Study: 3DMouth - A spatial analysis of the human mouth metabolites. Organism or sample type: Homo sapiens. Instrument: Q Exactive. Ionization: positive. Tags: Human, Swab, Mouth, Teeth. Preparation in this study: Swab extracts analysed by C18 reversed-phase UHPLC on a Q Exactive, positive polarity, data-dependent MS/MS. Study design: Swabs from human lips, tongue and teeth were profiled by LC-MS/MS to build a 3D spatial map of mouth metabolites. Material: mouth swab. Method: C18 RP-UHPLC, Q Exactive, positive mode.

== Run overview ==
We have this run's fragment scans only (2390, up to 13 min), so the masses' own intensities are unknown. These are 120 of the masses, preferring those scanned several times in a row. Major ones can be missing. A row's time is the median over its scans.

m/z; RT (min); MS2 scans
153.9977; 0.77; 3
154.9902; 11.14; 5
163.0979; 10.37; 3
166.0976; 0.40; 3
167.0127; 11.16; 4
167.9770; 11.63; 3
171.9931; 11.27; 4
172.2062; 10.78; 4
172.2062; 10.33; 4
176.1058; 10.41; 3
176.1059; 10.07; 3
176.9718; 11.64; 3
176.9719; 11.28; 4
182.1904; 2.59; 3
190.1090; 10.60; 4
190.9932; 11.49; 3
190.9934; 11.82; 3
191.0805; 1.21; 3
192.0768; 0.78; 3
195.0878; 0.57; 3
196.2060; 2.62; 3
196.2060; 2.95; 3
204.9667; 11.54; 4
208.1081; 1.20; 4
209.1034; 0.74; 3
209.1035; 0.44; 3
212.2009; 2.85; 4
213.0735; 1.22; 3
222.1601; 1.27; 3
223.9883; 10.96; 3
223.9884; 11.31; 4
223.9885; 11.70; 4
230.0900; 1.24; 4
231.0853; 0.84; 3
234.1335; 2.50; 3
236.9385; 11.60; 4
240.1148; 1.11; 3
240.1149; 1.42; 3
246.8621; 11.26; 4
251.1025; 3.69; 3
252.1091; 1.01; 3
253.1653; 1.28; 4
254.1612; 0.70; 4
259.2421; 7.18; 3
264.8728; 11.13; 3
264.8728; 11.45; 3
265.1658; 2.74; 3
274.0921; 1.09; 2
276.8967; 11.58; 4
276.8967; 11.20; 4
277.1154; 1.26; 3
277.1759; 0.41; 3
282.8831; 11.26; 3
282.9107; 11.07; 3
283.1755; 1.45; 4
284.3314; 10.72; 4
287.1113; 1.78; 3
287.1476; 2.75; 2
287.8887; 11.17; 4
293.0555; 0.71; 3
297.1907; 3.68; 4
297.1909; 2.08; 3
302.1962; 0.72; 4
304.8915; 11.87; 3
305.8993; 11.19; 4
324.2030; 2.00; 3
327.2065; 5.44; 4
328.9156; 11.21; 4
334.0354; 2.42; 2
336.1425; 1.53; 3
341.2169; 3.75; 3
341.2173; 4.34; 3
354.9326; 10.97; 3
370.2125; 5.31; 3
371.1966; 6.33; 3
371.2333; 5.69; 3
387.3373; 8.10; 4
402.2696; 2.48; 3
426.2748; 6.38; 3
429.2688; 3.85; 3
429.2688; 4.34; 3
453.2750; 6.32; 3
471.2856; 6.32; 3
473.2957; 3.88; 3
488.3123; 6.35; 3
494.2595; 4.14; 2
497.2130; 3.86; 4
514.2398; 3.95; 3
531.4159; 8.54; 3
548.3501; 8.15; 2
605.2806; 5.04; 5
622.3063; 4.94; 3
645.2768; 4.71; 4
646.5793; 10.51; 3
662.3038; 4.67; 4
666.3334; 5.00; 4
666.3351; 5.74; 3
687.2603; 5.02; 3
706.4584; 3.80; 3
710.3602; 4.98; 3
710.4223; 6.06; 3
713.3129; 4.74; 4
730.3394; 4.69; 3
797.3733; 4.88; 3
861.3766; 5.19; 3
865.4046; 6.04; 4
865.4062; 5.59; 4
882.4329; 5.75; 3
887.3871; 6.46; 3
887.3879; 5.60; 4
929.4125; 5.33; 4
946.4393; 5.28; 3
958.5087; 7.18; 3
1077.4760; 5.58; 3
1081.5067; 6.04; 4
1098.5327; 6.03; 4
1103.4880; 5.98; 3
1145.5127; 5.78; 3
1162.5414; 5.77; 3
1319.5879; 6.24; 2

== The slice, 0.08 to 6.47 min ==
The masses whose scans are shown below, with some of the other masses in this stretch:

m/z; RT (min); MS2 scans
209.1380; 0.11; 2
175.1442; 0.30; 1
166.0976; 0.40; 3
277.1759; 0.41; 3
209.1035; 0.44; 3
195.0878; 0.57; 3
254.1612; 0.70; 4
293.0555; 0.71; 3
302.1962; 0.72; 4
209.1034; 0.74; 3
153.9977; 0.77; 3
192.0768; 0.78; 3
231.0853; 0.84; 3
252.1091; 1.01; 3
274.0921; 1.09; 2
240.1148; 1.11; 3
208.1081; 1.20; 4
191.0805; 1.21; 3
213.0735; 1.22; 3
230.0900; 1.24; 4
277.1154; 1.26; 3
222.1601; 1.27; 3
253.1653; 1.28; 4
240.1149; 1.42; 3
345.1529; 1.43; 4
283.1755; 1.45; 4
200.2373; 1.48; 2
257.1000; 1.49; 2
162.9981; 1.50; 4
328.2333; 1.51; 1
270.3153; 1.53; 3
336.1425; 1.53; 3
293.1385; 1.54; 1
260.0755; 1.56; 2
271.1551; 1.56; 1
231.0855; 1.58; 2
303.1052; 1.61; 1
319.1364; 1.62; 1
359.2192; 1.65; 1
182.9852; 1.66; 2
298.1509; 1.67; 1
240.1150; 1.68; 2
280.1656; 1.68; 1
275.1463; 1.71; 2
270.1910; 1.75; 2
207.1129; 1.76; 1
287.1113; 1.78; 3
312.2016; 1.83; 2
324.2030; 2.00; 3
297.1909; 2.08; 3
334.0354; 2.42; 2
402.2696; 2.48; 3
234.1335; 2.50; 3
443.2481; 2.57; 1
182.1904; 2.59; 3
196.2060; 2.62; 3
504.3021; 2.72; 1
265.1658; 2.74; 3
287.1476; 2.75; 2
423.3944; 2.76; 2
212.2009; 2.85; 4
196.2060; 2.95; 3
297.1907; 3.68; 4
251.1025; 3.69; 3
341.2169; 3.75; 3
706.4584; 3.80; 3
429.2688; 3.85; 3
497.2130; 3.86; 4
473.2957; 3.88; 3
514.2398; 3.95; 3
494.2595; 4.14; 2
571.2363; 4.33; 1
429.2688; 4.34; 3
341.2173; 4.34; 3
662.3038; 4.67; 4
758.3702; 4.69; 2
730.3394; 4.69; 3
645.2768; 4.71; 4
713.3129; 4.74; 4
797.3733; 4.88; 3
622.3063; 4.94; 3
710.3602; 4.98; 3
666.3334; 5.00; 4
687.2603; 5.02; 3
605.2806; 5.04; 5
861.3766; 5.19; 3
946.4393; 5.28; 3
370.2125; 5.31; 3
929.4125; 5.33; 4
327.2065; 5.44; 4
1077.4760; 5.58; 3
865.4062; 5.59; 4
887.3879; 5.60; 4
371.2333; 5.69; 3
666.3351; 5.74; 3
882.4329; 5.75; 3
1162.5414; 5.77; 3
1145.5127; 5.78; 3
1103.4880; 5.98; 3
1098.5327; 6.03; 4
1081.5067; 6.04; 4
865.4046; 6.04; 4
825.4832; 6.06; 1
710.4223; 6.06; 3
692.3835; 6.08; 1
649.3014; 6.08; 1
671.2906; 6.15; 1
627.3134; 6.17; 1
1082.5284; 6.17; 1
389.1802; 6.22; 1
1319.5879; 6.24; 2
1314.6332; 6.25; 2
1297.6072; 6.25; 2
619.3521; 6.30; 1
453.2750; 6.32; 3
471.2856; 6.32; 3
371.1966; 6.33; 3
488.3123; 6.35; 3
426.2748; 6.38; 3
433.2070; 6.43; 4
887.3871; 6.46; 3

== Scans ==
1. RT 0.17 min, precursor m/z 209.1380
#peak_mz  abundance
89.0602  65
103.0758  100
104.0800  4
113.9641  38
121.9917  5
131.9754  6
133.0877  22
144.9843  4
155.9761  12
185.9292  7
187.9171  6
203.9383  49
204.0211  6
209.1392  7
C9H21O5+; most likely C9H20O5 as [M+H]+. No structure assigned. Class: Organooxygen compounds.
Candidates for C9H20O5 [M+H]+, with the chance of each:
- COCCOCCOCCOCCO: 0.50
- something else: 0.50
Annotated peaks:
- 209.1392 C9H21O5+ precursor
- 103.0758 C5H11O2+ (C4H10O3 lost)
- 89.0602 C4H9O2+ (C5H12O3 lost)

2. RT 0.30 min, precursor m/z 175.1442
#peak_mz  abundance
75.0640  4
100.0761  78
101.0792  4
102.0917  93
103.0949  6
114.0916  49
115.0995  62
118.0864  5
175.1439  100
The ion is C8H19N2O2+.
Annotated peaks:
- 175.1439 C8H19N2O2+ precursor
- 118.0864 C5H12NO2+ (C3H7N lost)
- 114.0916 C6H12NO+ (C2H7NO lost)
- 102.0917 C5H12NO+ (C3H7NO lost)
- 100.0761 C5H10NO+ (C3H9NO lost)

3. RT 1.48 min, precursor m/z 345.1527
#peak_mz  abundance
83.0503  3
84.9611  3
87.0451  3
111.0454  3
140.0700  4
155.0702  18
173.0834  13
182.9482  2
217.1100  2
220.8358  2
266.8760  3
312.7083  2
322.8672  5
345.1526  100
Best ion formula, uncertain: C16H25O8+. Another ion of the same compound would help confirm this.

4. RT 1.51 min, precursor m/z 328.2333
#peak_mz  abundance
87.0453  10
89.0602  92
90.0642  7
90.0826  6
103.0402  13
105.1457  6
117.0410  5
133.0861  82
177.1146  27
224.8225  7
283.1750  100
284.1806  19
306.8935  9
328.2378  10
Best ion formula, uncertain: C14H34NO7+. Class: Organooxygen compounds.
Annotated peaks:
- 328.2378 C14H34NO7+ precursor
- 283.1750 C12H27O7+ (C2H7N lost)
- 103.0402 C4H7O3+
- 89.0602 C4H9O2+
- 87.0453 C4H7O2+

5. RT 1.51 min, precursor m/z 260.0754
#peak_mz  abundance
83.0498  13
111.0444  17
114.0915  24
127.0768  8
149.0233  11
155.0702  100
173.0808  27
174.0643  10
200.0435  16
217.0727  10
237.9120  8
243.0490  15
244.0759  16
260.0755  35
C9H11N5NaO3+; most likely C9H11N5O3 as [M+Na]+. No structure assigned. This scan alone may not settle the call.
Annotated peaks:
- 260.0755 C9H11N5NaO3+ precursor
- 243.0490 C9H8N4NaO3+ (NH3 lost)
- 200.0435 C8H7N3NaO2+ (CH4N2O lost)
- 111.0444 C6H7O2+ (C3H4N5NaO lost)
- 83.0498 C5H7O+ (C4H4N5NaO2 lost)

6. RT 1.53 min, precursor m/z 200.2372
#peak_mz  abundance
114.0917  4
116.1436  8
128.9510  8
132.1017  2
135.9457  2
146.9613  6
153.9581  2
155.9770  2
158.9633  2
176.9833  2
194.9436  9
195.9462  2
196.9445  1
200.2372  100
Best ion formula, uncertain: C13H30N+. This scan alone may not settle the call.

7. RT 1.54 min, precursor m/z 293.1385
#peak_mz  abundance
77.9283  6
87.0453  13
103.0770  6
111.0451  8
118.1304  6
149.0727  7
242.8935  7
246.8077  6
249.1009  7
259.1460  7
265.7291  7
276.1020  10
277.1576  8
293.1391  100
Best ion formula, uncertain: C15H18N4NaO+. Another ion of the same compound would help confirm this.

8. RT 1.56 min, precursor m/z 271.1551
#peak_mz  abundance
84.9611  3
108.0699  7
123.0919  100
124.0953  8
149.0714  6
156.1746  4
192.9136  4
Best ion formula, uncertain: C15H19N4O+.
Candidates for C15H18N4O [M+H]+, with the chance of each:
- 1,3-bis(5-amino-2-methylphenyl)urea, Cc1ccc(N)cc1NC(=O)Nc1cc(N)ccc1C: 0.23
- 1,3-bis(3-amino-4-methylphenyl)urea, Cc1ccc(NC(=O)Nc2ccc(C)c(N)c2)cc1N: 0.07
- something else: 0.70
Annotated peaks:
- 149.0714 C8H9N2O+ (C7H10N2 lost)
- 123.0919 C7H11N2+ (C8H8N2O lost)

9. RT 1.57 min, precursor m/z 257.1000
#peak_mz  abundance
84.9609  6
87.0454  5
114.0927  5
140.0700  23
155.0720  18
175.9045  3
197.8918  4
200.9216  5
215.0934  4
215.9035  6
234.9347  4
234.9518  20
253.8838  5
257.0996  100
Best ion formula, uncertain: C10H18NaO6+. Another ion of the same compound would help confirm this.

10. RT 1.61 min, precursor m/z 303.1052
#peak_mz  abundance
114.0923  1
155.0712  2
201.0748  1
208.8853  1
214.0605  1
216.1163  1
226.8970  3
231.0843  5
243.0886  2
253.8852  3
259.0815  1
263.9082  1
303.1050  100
Best ion formula, uncertain: C11H20NaO8+.

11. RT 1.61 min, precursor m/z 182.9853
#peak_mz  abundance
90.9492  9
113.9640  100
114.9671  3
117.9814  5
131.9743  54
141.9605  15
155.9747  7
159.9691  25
Reads as inorganic or metal-containing ion.

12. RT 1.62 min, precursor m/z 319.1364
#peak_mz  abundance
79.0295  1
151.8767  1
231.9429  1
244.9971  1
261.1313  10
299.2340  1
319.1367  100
Best ion formula, uncertain: C12H24NaO8+.

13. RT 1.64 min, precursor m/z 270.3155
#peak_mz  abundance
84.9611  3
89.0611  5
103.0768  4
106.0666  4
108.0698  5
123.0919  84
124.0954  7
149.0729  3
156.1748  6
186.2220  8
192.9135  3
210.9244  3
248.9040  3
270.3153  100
Best ion formula, uncertain: C18H40N+. This scan alone may not settle the call.

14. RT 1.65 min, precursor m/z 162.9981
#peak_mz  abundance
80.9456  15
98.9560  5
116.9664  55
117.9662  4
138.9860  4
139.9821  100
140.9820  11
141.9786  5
Reads as inorganic or metal-containing ion.

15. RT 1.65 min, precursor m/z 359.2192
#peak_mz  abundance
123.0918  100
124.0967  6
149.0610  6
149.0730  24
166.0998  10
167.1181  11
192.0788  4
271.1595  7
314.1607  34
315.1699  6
Best ion formula, uncertain: C18H27N6O2+.
Annotated peaks:
- 314.1607 C16H20N5O2+ (C2H7N lost)
- 167.1181 C9H15N2O+ (C9H12N4O lost)
- 149.0730 C8H9N2O+
- 149.0610 C9H9O2+
- 123.0918 C7H11N2+

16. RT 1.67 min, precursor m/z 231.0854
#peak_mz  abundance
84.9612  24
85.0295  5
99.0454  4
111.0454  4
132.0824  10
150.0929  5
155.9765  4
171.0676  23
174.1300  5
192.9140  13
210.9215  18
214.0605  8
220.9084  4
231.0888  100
Mass differences fit NH3 to 214.0605. Small ions: 85.0295 C4H5O2+.

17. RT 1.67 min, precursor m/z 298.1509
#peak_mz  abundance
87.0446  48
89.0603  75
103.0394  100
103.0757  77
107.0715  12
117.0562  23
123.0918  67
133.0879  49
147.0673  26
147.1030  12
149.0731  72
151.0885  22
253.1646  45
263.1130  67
Best ion formula, uncertain: C11H24NO8+. Another ion of the same compound would help confirm this.
Annotated peaks:
- 263.1130 C11H19O7+ (H2O + NH3 lost)
- 147.1030 C7H15O3+ (C4H9NO5 lost)
- 147.0673 C6H11O4+ (C5H13NO4 lost)
- 117.0562 C5H9O3+ (C6H15NO5 lost)
- 107.0715 C4H11O3+ (C7H13NO5 lost)
- 103.0757 C5H11O2+ (C6H13NO6 lost)
- 103.0394 C4H7O3+ (C7H17NO5 lost)
- 89.0603 C4H9O2+
- 87.0446 C4H7O2+

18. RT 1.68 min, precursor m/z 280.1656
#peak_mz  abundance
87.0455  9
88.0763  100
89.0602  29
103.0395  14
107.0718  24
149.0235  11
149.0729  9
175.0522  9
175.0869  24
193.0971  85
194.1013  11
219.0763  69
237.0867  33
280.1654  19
Best ion formula, uncertain: C14H22N3O3+.
Annotated peaks:
- 280.1654 C14H22N3O3+ precursor
- 193.0971 C10H13N2O2+ (C4H9NO lost)
- 175.0869 C10H11N2O+ (C4H11NO2 lost)
- 149.0729 C8H9N2O+ (C6H13NO2 lost)
- 149.0235 C8H5O3+ (C6H17N3 lost)
- 107.0718 C4H11O3+ (C10H11N3 lost)
- 103.0395 C4H7O3+ (C10H15N3 lost)
- 88.0763 C4H10NO+ (C10H12N2O2 lost)
- 87.0455 C4H7O2+ (C10H15N3O lost)

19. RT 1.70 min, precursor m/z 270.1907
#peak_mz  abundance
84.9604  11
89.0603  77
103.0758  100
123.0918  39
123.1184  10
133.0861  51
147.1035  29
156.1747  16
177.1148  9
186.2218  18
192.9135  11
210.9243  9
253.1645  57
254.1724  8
[M+NH4]+ of C11H24O6, probably 2,5,8,11,14-Pentaoxahexadecan-16-ol, COCCOCCOCCOCCOCCO.
Candidates for C11H24O6 [M+NH4]+, with the chance of each:
- 2,5,8,11,14-Pentaoxahexadecan-16-ol, COCCOCCOCCOCCOCCO: 0.77
- something else: 0.23
Annotated peaks:
- 253.1645 C11H25O6+ (NH3 lost)
- 156.1747 C10H22N+
- 147.1035 C7H15O3+ from *CCOCCOCCOC
- 123.1184 C9H15+
- 103.0758 C5H11O2+ from *CCOCCOC
- 89.0603 C4H9O2+

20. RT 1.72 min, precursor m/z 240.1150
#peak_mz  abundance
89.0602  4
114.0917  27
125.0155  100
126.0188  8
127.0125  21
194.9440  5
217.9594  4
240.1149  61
Best ion formula, uncertain: C13H19ClNO+.
Annotated peaks:
- 240.1149 C13H19ClNO+ precursor
- 125.0155 C7H6Cl+ (C6H13NO lost)
- 114.0917 C6H12NO+ (C7H7Cl lost)

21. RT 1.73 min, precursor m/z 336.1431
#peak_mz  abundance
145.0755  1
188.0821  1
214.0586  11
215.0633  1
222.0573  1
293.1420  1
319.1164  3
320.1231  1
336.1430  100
C16H19N5NaO2+; most likely C16H19N5O2 as [M+Na]+. No structure assigned.
Annotated peaks:
- 336.1430 C16H19N5NaO2+ precursor
- 319.1164 C16H16N4NaO2+ (NH3 lost)
- 222.0573 C14H8NO2+
- 214.0586 C9H9N3NaO2+ (C7H10N2 lost)
- 188.0821 C10H10N3O+ (C6H9N2NaO lost)

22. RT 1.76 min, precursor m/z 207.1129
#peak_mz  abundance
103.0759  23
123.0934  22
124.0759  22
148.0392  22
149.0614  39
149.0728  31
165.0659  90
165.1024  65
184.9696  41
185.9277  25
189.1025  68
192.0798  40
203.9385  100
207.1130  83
C11H15N2O2+; most likely C11H14N2O2 as [M+H]+. No structure assigned.
Annotated peaks:
- 207.1130 C11H15N2O2+ precursor
- 189.1025 C11H13N2O+ (H2O lost)
- 165.1024 C9H13N2O+ (C2H2O lost)
- 165.0659 C8H9N2O2+ (C3H6 lost)
- 149.0728 C8H9N2O+ (C3H6O lost)
- 149.0614 C9H9O2+ (C2H6N2 lost)
- 148.0392 C8H6NO2+ (C3H9N lost)
- 124.0759 C7H10NO+ (C4H5NO lost)
- 123.0934 C7H11N2+ (C4H4O2 lost)
- 103.0759 C5H11O2+ (C6H4N2 lost)

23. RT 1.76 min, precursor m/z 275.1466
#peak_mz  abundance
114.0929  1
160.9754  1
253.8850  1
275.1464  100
Elutes with scan 19, and together they fit one molecule, C11H24O6, as [M+NH4]+ there and [M+Na]+ here. So this ion is probably C11H24NaO6+.

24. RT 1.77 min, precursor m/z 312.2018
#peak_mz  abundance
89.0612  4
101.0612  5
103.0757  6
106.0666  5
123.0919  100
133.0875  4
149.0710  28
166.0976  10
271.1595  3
Best ion formula, uncertain: C13H30NO7+. The call may need more than this one scan. Much of the strong signal is not assigned to this ion.

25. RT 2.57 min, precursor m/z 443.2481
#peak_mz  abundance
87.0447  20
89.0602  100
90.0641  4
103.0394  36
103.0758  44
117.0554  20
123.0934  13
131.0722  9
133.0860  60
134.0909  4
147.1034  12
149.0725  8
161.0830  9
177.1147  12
C19H39O11+; most likely C19H38O11 as [M+H]+. No structure assigned.
Candidates for C19H38O11 [M+H]+, with the chance of each:
- O=C(O)CCOCCOCCOCCOCCOCCOCCOCCOCCO: 0.18
- COC(=O)COCCOCCOCCOCCOCCOCCOCCOCCO: 0.04
- something else: 0.78
Annotated peaks:
- 161.0830 C7H13O4+
- 147.1034 C7H15O3+
- 131.0722 C6H11O3+
- 117.0554 C5H9O3+
- 103.0758 C5H11O2+
- 103.0394 C4H7O3+
- 89.0602 C4H9O2+
- 87.0447 C4H7O2+

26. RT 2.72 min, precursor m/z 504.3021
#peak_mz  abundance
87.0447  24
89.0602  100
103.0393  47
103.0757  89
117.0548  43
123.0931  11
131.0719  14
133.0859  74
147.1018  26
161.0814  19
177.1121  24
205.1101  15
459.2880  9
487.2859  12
C21H46NO12+; most likely C21H42O12 as [M+NH4]+. No structure assigned. Class: Carboxylic acids and derivatives.
Candidates for C21H42O12 [M+NH4]+, with the chance of each:
- O=C(O)CCOCCOCCOCCOCCOCCOCCOCCOCCOCCO: 0.14
- COC(=O)COCCOCCOCCOCCOCCOCCOCCOCCOCCO: 0.07
- something else: 0.79
Annotated peaks:
- 177.1121 C8H17O4+
- 161.0814 C7H13O4+
- 147.1018 C7H15O3+
- 131.0719 C6H11O3+
- 117.0548 C5H9O3+
- 103.0757 C5H11O2+
- 103.0393 C4H7O3+
- 89.0602 C4H9O2+
- 87.0447 C4H7O2+

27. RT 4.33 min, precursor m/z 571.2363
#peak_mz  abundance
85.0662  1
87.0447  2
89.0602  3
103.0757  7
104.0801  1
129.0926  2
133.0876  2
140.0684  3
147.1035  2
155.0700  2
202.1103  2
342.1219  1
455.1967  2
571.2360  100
Small ions: 89.0602 C4H9O2+, 87.0447 C4H7O2+. Possible markers: 89.0602 (polyethylene glycol unit).

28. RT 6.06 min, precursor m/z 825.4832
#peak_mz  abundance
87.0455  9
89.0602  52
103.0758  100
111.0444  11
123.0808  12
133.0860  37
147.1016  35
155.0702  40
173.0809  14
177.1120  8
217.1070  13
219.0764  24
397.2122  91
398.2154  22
Small ions: 89.0602 C4H9O2+, 87.0455 C4H7O2+. Possible markers: 89.0602 (polyethylene glycol unit).

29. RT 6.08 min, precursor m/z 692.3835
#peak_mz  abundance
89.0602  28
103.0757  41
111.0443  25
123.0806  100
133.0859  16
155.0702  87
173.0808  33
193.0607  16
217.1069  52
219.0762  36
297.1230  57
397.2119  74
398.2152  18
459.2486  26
Ranked ion formulas (unconfirmed): C33H58NO14+, score 0.13. Small ions: 89.0602 C4H9O2+. Possible markers: 89.0602 (polyethylene glycol unit).

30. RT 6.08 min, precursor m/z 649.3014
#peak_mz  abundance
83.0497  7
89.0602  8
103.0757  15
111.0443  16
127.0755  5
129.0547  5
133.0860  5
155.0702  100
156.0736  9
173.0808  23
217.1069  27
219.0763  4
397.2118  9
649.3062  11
Best ion formula, uncertain: C30H49O15+.
Candidates for C30H48O15 [M+H]+, with the chance of each:
- O=C1CCCCC(=O)OCCOCCOC(=O)CCCCC(=O)OCCOCCOC(=O)CCCCC(=O)OCCOCCO1 (in silico): 0.22
- something else: 0.78
Annotated peaks:
- 649.3062 C30H49O15+ precursor
- 397.2118 C17H33O10+
- 217.1069 C10H17O5+
- 173.0808 C8H13O4+
- 129.0547 C6H9O3+
- 127.0755 C7H11O2+
- 111.0443 C6H7O2+
- 103.0757 C5H11O2+
- 89.0602 C4H9O2+
- 83.0497 C5H7O+

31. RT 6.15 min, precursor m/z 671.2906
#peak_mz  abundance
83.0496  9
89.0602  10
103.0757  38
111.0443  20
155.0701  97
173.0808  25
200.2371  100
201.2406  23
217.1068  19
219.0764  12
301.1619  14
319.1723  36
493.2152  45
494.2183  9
C30H48NaO15+; most likely C30H48O15 as [M+Na]+. No structure assigned. Class: Carboxylic acids and derivatives. Another ion of the same compound would help confirm this.
Annotated peaks:
- 493.2152 C18H37O15+ (C12H11Na lost)
- 111.0443 C6H7O2+
- 103.0757 C5H11O2+
- 89.0602 C4H9O2+
- 83.0496 C5H7O+

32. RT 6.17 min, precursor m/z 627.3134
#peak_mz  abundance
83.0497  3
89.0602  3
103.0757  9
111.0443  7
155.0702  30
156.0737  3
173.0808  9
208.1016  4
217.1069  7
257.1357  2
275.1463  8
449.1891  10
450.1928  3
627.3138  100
Small ions: 89.0602 C4H9O2+.

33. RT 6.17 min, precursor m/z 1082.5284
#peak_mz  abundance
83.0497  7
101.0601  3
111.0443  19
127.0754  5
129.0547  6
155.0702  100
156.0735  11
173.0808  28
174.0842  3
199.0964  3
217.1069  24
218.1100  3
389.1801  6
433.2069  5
Best ion formula, uncertain: C50H84NO24+. Another ion of the same compound would help confirm this.
Annotated peaks:
- 217.1069 C10H17O5+
- 173.0808 C8H13O4+
- 129.0547 C6H9O3+
- 127.0754 C7H11O2+
- 111.0443 C6H7O2+
- 83.0497 C5H7O+

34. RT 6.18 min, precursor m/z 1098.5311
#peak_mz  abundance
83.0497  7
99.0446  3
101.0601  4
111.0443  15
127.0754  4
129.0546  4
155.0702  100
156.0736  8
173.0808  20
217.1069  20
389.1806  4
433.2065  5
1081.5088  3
C50H84NO25+; most likely C50H80O25 as [M+NH4]+. No structure assigned.
Annotated peaks:
- 217.1069 C10H17O5+
- 173.0808 C8H13O4+
- 129.0546 C6H9O3+
- 127.0754 C7H11O2+
- 111.0443 C6H7O2+
- 83.0497 C5H7O+

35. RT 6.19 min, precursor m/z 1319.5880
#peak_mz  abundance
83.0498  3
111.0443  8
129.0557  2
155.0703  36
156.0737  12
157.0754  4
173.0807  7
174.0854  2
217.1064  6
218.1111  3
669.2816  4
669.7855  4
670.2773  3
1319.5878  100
C60H96NaO30+; most likely C30H48O15 as [2M+Na]+. No structure assigned. Class: Carboxylic acids and derivatives. Another ion of the same compound would help confirm this.
Annotated peaks:
- 1319.5878 C60H96NaO30+ precursor
- 129.0557 C6H9O3+
- 111.0443 C6H7O2+
- 83.0498 C5H7O+

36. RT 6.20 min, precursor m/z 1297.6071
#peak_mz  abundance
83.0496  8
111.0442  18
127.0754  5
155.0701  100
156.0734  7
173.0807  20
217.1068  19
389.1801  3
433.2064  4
Elutes with scan 35, and together they fit one molecule, C30H48O15, as [2M+Na]+ there and [2M+H]+ here. So this ion is probably C60H97O30+.
Annotated peaks:
- 217.1068 C10H17O5+
- 173.0807 C8H13O4+
- 127.0754 C7H11O2+
- 111.0442 C6H7O2+
- 83.0496 C5H7O+

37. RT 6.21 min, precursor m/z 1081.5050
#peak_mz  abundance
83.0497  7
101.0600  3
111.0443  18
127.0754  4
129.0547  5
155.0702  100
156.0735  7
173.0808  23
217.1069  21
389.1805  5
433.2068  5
Elutes with scan 34, and the two masses fit one molecule, C50H80O25, as [M+NH4]+ there and [M+H]+ here. The ion is then C50H81O25+.
Annotated peaks:
- 389.1805 C18H29O9+
- 217.1069 C10H17O5+
- 173.0808 C8H13O4+
- 129.0547 C6H9O3+
- 127.0754 C7H11O2+
- 111.0443 C6H7O2+
- 83.0497 C5H7O+

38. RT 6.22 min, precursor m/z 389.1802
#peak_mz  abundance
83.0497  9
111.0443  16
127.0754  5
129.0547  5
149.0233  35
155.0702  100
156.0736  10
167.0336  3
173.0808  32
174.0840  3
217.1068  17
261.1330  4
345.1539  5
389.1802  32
[M+H]+ of C18H28O9; best candidate, uncertain: 1,4,7,14,17-pentaoxacyclotricosane-8,13,18,23-tetrone, O=C1CCCCC(=O)OCCOC(=O)CCCCC(=O)OCCOCCO1.
Candidates for C18H28O9 [M+H]+, with the chance of each:
- 1,4,7,14,17-pentaoxacyclotricosane-8,13,18,23-tetrone, O=C1CCCCC(=O)OCCOC(=O)CCCCC(=O)OCCOCCO1: 0.65
- something else: 0.35
Annotated peaks:
- 389.1802 C18H29O9+ precursor
- 345.1539 C16H25O8+ (C2H4O lost)
- 261.1330 C12H21O6+ (C6H8O3 lost)
- 217.1068 C10H17O5+ (C8H12O4 lost)
- 173.0808 C8H13O4+
- 149.0233 C8H5O3+
- 129.0547 C6H9O3+
- 127.0754 C7H11O2+
- 111.0443 C6H7O2+
- 83.0497 C5H7O+

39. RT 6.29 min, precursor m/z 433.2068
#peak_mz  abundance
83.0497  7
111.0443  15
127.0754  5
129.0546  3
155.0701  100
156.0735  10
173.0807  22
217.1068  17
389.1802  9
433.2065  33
[M+H]+ of C20H32O10; best candidate, uncertain: 1,4,7,14,17,20-hexaoxacyclohexacosane-8,13,21,26-tetrone, O=C1CCCCC(=O)OCCOCCOC(=O)CCCCC(=O)OCCOCCO1.
Candidates for C20H32O10 [M+H]+, with the chance of each:
- 1,4,7,14,17,20-hexaoxacyclohexacosane-8,13,21,26-tetrone, O=C1CCCCC(=O)OCCOCCOC(=O)CCCCC(=O)OCCOCCO1: 0.67
- something else: 0.33
Annotated peaks:
- 433.2065 C20H33O10+ precursor
- 389.1802 C18H29O9+ (C2H4O lost)
- 217.1068 C10H17O5+
- 173.0807 C8H13O4+
- 127.0754 C7H11O2+
- 111.0443 C6H7O2+
- 83.0497 C5H7O+

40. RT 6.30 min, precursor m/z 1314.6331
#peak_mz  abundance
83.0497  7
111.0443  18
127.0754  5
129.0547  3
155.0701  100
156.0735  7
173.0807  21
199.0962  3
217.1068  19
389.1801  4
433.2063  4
Appears at about the same time as scan 35, and together they fit one molecule, C30H48O15, as [2M+Na]+ there and [2M+NH4]+ here. That would make the ion C60H100NO30+.
Annotated peaks:
- 217.1068 C10H17O5+
- 173.0807 C8H13O4+
- 127.0754 C7H11O2+
- 111.0443 C6H7O2+
- 83.0497 C5H7O+

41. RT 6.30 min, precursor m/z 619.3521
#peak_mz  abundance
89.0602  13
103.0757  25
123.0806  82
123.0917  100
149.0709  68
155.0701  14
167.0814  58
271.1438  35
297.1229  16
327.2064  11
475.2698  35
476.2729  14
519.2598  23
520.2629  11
Small ions: 89.0602 C4H9O2+.

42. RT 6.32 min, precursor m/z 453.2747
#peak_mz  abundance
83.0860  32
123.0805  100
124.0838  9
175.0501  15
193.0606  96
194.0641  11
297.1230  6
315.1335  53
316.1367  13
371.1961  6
Best ion formula, uncertain: C27H37N2O4+.
Annotated peaks:
- 371.1961 C21H27N2O4+ (C6H10 lost)
- 315.1335 C17H19N2O4+ (C10H18 lost)
- 297.1230 C17H17N2O3+ (C10H20O lost)
- 193.0606 C9H9N2O3+
- 175.0501 C9H7N2O2+
- 123.0805 C8H11O+
- 83.0860 C6H11+

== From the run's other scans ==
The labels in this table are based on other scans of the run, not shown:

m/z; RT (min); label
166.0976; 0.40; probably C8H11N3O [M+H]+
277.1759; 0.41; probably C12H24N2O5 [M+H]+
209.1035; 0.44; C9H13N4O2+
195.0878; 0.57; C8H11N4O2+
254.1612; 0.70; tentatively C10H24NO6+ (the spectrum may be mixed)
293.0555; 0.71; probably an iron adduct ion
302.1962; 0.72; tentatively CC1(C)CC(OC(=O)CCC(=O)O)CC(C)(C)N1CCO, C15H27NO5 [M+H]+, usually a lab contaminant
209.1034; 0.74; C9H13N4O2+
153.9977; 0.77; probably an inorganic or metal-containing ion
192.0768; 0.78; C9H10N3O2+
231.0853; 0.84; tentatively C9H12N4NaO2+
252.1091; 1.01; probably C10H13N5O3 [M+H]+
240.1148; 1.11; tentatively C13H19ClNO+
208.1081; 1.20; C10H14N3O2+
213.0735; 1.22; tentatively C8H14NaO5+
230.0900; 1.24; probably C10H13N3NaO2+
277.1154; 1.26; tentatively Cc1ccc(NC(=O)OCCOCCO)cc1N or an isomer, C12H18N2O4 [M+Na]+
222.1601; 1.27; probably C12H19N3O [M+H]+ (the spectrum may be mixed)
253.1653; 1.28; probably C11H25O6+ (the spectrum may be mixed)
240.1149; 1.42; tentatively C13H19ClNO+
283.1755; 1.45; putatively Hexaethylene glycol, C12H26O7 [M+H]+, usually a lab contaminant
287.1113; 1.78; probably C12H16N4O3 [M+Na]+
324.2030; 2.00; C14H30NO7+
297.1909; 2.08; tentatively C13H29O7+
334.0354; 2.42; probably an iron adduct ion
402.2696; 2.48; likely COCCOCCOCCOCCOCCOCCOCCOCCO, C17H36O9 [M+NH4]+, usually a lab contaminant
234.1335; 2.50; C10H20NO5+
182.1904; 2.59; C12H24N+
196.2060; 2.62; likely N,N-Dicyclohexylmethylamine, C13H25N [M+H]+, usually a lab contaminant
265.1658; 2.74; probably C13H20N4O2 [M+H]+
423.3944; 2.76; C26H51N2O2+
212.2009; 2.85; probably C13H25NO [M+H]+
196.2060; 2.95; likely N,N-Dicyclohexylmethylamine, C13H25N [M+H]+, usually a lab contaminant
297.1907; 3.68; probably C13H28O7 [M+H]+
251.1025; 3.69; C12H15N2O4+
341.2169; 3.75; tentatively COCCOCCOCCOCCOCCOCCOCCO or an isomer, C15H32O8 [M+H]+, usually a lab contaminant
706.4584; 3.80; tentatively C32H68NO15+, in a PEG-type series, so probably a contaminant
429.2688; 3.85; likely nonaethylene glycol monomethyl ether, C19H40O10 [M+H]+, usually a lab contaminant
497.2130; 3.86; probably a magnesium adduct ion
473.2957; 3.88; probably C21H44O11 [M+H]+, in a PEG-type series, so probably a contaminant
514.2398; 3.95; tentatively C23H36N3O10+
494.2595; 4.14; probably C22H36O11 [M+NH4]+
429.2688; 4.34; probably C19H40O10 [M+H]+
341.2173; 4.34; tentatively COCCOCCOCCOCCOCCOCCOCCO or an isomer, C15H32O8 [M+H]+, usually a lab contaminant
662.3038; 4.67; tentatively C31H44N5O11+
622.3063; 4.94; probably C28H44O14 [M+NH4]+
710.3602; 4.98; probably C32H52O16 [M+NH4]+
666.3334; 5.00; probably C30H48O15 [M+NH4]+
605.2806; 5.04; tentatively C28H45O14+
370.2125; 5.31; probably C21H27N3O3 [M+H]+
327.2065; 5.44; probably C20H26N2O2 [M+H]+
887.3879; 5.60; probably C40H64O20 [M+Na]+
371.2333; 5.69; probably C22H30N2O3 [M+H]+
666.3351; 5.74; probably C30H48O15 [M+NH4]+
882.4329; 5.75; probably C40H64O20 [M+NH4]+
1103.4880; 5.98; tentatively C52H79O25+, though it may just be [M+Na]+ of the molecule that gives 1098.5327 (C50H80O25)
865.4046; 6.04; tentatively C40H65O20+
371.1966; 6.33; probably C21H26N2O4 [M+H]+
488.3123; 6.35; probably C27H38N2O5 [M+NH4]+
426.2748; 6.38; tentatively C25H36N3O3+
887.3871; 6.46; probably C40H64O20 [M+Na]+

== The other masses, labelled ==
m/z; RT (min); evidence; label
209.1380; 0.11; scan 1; probably C9H20O5 [M+H]+
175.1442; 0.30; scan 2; C8H19N2O2+
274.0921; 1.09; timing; probably [M+Na]+ of the molecule that gives 252.1091 (C10H13N5O3)
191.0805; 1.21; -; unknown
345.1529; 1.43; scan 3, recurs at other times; tentatively C16H25O8+ (perhaps background, or a peak's tail)
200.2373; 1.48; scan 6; tentatively C13H30N+
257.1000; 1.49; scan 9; tentatively C10H18NaO6+
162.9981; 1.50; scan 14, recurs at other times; probably an inorganic or metal-containing ion (perhaps background, or a peak's tail)
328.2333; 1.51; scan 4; tentatively C14H34NO7+
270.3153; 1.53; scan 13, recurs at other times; tentatively C18H40N+ (perhaps background, or a peak's tail)
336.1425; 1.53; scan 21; probably C16H19N5O2 [M+Na]+
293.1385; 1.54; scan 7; tentatively C15H18N4NaO+
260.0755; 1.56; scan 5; probably C9H11N5O3 [M+Na]+
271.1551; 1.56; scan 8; tentatively C15H19N4O+
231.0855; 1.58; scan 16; unknown
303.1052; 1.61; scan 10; tentatively C11H20NaO8+
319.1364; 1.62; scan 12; tentatively C12H24NaO8+
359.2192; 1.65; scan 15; tentatively C18H27N6O2+
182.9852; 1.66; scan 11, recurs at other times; probably an inorganic or metal-containing ion (perhaps background, or a peak's tail)
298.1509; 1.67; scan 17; tentatively C11H24NO8+
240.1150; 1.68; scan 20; tentatively C13H19ClNO+
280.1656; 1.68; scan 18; tentatively C14H22N3O3+
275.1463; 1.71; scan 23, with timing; probably [M+Na]+ of the molecule that gives 270.1910 (likely 2,5,8,11,14-Pentaoxahexadecan-16-ol), usually a lab contaminant
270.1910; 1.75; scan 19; likely 2,5,8,11,14-Pentaoxahexadecan-16-ol, C11H24O6 [M+NH4]+, usually a lab contaminant
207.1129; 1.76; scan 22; probably C11H14N2O2 [M+H]+
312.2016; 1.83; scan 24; tentatively C13H30NO7+ (the spectrum may be mixed)
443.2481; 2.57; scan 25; probably C19H38O11 [M+H]+
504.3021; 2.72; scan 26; probably C21H42O12 [M+NH4]+
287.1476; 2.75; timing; probably [M+Na]+ of the molecule that gives 265.1658 (C13H20N4O2)
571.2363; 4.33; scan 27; unknown
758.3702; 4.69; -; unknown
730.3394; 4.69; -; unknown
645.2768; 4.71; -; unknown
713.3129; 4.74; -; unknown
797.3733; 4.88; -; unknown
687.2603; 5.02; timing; probably [M+K]+ of the molecule that gives 666.3334 (C30H48O15)
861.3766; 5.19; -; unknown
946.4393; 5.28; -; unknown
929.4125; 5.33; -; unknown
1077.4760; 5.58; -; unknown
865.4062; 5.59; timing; probably [M+H]+ of the molecule that gives 887.3879 (C40H64O20)
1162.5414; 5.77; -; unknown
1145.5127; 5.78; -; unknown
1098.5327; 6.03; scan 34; probably C50H80O25 [M+NH4]+
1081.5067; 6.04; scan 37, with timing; probably [M+H]+ of the molecule that gives 1098.5327 (C50H80O25)
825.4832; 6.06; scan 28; unknown
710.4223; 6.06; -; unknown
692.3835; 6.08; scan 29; unknown
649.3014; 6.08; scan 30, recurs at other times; tentatively C30H49O15+ (perhaps background, or a peak's tail)
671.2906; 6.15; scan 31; probably C30H48O15 [M+Na]+
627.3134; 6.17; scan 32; unknown
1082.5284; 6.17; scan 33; tentatively C50H84NO24+
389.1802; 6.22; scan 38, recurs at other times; tentatively 1,4,7,14,17-pentaoxacyclotricosane-8,13,18,23-tetrone, C18H28O9 [M+H]+, usually a lab contaminant (perhaps background, or a peak's tail)
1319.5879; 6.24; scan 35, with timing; probably [2M+Na]+ of the molecule that gives 1314.6332 (C30H48O15)
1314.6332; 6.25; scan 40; probably C30H48O15 [2M+NH4]+
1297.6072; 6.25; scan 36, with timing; probably [2M+H]+ of the molecule that gives 1314.6332 (C30H48O15)
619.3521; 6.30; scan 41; unknown
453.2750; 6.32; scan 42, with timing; probably [M+H-H2O]+ of the molecule that gives 488.3123 (C27H38N2O5)
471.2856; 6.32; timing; probably [M+H]+ of the molecule that gives 488.3123 (C27H38N2O5)
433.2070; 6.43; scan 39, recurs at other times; tentatively 1,4,7,14,17,20-hexaoxacyclohexacosane-8,13,21,26-tetrone, C20H32O10 [M+H]+, usually a lab contaminant (perhaps background, or a peak's tail)

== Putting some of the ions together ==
- At 1.01 min, 2 masses probably come from one molecule, C10H13N5O3: 252.1091 [M+H]+ and 274.0921 [M+Na]+.
- At 1.75 min, 2 masses probably come from one molecule, likely 2,5,8,11,14-Pentaoxahexadecan-16-ol (C11H24O6), usually a lab contaminant: 270.1910 [M+NH4]+ and 275.1463 [M+Na]+.
- At 2.74 min, 2 masses probably come from one molecule, C13H20N4O2: 265.1658 [M+H]+ and 287.1476 [M+Na]+.
- At 5.00 min, 2 masses probably come from one molecule, C30H48O15: 666.3334 [M+NH4]+ and 687.2603 [M+K]+.
- At 5.60 min, 2 masses probably come from one molecule, C40H64O20: 887.3879 [M+Na]+ and 865.4062 [M+H]+.
- At 6.03 min, 2 masses probably come from one molecule, C50H80O25: 1098.5327 [M+NH4]+ and 1081.5067 [M+H]+.
- At 6.25 min, 3 masses probably come from one molecule, C30H48O15: 1314.6332 [2M+NH4]+, 1297.6072 [2M+H]+ and 1319.5879 [2M+Na]+.
- At 6.35 min, 3 masses probably come from one molecule, C27H38N2O5: 488.3123 [M+NH4]+, 471.2856 [M+H]+ and 453.2750 [M+H-H2O]+.